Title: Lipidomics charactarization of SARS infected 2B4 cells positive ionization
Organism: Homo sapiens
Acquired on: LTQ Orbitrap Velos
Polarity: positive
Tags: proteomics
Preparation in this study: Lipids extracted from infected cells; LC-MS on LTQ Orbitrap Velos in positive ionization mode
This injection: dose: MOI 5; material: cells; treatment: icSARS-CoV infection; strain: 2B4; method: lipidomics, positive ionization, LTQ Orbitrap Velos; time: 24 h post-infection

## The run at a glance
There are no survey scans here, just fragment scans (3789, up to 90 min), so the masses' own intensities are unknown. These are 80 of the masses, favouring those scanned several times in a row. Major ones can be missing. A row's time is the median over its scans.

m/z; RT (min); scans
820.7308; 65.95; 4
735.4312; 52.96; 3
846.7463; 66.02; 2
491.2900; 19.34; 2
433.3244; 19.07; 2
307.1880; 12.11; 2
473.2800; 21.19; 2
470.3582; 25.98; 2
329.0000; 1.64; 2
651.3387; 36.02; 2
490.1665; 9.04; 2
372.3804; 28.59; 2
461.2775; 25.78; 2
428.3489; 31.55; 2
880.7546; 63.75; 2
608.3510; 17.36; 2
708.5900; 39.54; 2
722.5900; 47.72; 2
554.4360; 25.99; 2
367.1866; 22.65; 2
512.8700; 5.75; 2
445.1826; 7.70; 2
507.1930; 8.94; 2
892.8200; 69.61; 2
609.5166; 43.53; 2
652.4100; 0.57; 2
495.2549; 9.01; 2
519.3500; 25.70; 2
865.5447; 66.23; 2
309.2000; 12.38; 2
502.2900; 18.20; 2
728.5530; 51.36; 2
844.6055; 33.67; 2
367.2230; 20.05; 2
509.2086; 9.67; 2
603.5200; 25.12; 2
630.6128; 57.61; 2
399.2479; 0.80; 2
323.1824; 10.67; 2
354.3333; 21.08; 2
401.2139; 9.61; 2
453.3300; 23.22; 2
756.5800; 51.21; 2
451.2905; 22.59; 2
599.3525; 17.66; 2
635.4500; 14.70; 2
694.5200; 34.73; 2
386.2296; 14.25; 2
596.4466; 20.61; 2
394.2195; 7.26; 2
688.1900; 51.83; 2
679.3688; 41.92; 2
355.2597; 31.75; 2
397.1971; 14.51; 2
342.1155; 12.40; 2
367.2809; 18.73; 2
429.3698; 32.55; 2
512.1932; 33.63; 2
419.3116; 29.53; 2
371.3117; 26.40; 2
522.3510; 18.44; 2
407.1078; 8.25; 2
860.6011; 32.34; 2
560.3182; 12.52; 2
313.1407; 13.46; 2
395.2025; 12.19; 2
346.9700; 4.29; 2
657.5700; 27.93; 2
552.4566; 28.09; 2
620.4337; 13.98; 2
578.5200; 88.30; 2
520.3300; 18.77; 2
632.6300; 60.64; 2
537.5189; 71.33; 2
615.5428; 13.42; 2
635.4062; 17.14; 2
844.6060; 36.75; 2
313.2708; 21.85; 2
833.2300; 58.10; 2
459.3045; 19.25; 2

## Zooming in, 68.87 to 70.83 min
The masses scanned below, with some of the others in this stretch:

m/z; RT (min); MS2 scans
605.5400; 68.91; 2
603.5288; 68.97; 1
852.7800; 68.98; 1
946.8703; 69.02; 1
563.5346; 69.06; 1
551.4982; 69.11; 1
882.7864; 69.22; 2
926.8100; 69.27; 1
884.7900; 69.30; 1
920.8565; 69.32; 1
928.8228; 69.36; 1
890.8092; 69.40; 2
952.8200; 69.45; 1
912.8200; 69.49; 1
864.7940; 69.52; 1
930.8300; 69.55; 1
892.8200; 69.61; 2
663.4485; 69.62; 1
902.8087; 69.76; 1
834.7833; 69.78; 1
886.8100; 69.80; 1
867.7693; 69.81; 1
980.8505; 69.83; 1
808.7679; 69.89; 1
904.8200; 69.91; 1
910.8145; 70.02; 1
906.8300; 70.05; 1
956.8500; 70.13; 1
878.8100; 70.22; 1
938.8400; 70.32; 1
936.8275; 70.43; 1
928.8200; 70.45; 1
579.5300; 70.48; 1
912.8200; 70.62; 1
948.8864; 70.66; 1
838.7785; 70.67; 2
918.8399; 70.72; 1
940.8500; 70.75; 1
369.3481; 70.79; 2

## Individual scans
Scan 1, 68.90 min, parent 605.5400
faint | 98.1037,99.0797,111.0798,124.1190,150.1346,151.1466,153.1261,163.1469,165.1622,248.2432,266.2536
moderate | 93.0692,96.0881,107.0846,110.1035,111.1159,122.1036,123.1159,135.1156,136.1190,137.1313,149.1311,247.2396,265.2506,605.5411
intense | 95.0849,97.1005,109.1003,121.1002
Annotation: Fragments with one fitting formula: 165.1622 C12H21+, 163.1469 C12H19+, 151.1466 C11H19+, 149.1311 C11H17+, 137.1313 C10H17+, 135.1156 C10H15+, 123.1159 C9H15+, 121.1002 C9H13+, 111.1159 C8H15+, 109.1003 C8H13+, 107.0846 C8H11+, 97.1005 C7H13+, 95.0849 C7H11+, 93.0692 C7H9+. Tentative formulas, best first: C34H73N2O6+, score 0.42.

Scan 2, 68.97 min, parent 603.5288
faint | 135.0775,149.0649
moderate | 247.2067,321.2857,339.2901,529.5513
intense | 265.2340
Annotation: Ion formula probably C39H71O4+.

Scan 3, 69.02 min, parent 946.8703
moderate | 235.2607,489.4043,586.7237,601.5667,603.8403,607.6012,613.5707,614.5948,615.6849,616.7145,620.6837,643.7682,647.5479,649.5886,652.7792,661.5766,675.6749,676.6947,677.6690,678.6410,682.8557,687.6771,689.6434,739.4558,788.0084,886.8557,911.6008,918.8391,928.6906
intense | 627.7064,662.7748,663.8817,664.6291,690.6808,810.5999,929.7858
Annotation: Ion formula probably C60H116NO6+.

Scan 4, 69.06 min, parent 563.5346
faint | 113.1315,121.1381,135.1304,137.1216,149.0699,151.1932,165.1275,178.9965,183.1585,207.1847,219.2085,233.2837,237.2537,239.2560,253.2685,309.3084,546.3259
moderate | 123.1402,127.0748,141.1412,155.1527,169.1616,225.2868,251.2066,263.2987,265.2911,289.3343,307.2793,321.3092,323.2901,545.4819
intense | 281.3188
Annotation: Ion formula probably C37H71O3+. Some main peaks are unassigned, so the spectrum may be mixed.

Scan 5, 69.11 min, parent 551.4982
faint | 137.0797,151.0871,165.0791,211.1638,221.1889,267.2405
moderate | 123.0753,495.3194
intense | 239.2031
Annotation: The ion is C35H67O4+. A better scan would help confirm this.

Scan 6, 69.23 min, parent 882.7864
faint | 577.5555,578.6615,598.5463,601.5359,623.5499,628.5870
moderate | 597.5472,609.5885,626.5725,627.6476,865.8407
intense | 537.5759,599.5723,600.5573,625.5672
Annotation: Ion formula probably C57H104NO5+. A better scan would help confirm this.

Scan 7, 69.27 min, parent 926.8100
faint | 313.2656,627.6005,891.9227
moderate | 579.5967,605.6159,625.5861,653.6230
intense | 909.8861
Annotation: The ion is C59H108NO6+. A better scan would help confirm this.

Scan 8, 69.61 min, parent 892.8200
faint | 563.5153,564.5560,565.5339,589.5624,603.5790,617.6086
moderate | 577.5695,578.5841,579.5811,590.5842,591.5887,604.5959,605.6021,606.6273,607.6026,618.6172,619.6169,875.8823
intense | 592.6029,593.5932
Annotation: Ion formula probably C56H110NO6+. A better scan would help confirm this.

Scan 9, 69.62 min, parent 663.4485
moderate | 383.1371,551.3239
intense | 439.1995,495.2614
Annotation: Likely Tris(2,4-di-tert-butylphenyl)phosphate, CC(C)(C)c1ccc(OP(=O)(Oc2ccc(C(C)(C)C)cc2C(C)(C)C)Oc2ccc(C(C)(C)C)cc2C(C)(C)C)c(C(C)(C)C)c1 or a close isomer (C42H63O4P, [M+H]+). (p = 0.83).
Candidates for C42H63O4P [M+H]+, with the chance of each: Tris(2,4-di-tert-butylphenyl)phosphate, CC(C)(C)c1ccc(OP(=O)(Oc2ccc(C(C)(C)C)cc2C(C)(C)C)Oc2ccc(C(C)(C)C)cc2C(C)(C)C)c(C(C)(C)C)c1, p=0.43 | tris(3,5-ditert-butylphenyl) phosphate, CC(C)(C)c1cc(OP(=O)(Oc2cc(C(C)(C)C)cc(C(C)(C)C)c2)Oc2cc(C(C)(C)C)cc(C(C)(C)C)c2)cc(C(C)(C)C)c1, p=0.03 | none of these, p=0.54
Peaks: 551.3239: C34H48O4P+ | 495.2614: C30H40O4P+ | 439.1995: C26H32O4P+ | 383.1371: C22H24O4P+

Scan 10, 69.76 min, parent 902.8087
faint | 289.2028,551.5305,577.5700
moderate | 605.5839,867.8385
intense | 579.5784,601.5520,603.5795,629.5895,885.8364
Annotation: The ion is C57H108NO6+. A better scan would help confirm this.

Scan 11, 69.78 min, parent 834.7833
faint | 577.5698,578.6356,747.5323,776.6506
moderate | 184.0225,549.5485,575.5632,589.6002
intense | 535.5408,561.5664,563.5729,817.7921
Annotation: Ion formula probably C53H104NO5+. A better scan would help confirm this.

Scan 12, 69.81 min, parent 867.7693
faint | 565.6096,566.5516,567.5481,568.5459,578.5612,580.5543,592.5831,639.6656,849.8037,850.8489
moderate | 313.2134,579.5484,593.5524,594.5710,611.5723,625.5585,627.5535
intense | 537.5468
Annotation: Ion formula probably C57H103O5+. A better scan would help confirm this.

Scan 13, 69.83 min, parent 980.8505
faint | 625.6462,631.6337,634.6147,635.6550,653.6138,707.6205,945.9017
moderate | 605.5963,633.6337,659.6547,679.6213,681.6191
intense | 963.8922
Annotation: Ion formula probably C63H114NO6+. A better scan would help confirm this. Some main peaks are unassigned, so the spectrum may be mixed.

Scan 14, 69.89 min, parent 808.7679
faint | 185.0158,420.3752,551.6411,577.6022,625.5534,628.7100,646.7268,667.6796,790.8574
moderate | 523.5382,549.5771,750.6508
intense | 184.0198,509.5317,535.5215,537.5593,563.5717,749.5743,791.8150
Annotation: Ion formula probably C51H102NO5+.

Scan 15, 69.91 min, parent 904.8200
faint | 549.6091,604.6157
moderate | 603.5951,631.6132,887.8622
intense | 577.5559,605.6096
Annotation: Ion formula probably C57H108NO6+. The selected precursor is its M+2 isotope peak.

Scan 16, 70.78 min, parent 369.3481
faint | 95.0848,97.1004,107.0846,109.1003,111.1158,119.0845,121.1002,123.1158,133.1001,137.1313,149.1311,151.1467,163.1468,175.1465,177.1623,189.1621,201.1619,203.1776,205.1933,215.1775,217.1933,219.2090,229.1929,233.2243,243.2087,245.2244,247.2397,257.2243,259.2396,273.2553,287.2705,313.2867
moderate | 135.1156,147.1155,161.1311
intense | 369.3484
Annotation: The ion is C27H45+. (p = 1.00). Class: Steroids and steroid derivatives.
Peaks: 369.3484: precursor | 313.2867: C23H37+ | 287.2705: C21H35+ | 273.2553: C20H33+ | 259.2396: C19H31+ | 257.2243: C19H29+ | 247.2397: C18H31+ | 245.2244: C18H29+ | 243.2087: C18H27+ | 233.2243: C17H29+ | 229.1929: C17H25+ | 219.2090: C16H27+ | 217.1933: C16H25+ | 215.1775: C16H23+ | 205.1933: C15H25+ | 203.1776: C15H23+ | 201.1619: C15H21+ | 189.1621: C14H21+ | 177.1623: C13H21+ | 175.1465: C13H19+ | 163.1468: C12H19+ | 161.1311: C12H17+ | 151.1467: C11H19+ | 149.1311: C11H17+ | 147.1155: C11H15+ | 137.1313: C10H17+ | 135.1156: C10H15+ | 133.1001: C10H13+ | 123.1158: C9H15+ | 121.1002: C9H13+ | 119.0845: C9H11+ | 111.1158: C8H15+ | 109.1003: C8H13+ | 107.0846: C8H11+ | 97.1004: C7H13+ | 95.0848: C7H11+

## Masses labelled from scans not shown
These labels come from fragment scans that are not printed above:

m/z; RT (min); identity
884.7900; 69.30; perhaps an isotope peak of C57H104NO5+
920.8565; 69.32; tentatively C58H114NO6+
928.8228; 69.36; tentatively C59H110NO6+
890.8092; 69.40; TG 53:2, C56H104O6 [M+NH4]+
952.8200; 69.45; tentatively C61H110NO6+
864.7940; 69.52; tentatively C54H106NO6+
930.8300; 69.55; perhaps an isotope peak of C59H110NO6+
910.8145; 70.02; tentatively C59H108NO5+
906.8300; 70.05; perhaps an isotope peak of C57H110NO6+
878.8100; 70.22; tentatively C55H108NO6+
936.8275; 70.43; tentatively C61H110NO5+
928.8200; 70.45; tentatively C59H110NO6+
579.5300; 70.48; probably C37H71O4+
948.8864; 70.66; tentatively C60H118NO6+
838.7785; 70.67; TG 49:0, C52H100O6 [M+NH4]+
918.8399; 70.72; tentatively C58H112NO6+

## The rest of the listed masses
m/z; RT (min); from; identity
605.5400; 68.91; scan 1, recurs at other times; unknown (perhaps background, or a peak's tail)
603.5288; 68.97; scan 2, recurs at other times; tentatively C39H71O4+ (perhaps background, or a peak's tail)
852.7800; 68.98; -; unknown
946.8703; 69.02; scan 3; tentatively C60H116NO6+
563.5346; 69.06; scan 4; tentatively C37H71O3+ (the spectrum may be mixed)
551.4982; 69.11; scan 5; probably C35H67O4+
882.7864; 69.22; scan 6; tentatively C57H104NO5+
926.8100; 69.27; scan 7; probably C59H108NO6+
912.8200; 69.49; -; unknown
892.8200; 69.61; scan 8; tentatively C56H110NO6+
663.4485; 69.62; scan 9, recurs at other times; likely Tris(2,4-di-tert-butylphenyl)phosphate or an isomer, C42H63O4P [M+H]+, usually a lab contaminant (perhaps background, or a peak's tail)
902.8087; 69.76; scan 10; probably C57H108NO6+
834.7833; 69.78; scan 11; tentatively C53H104NO5+
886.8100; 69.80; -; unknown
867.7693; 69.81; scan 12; tentatively C57H103O5+
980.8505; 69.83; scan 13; tentatively C63H114NO6+ (the spectrum may be mixed)
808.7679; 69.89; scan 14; tentatively C51H102NO5+
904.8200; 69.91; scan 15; perhaps an isotope peak of C57H108NO6+
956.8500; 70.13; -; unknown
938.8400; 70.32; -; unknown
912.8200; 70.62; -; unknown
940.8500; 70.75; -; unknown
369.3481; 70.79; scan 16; C27H45+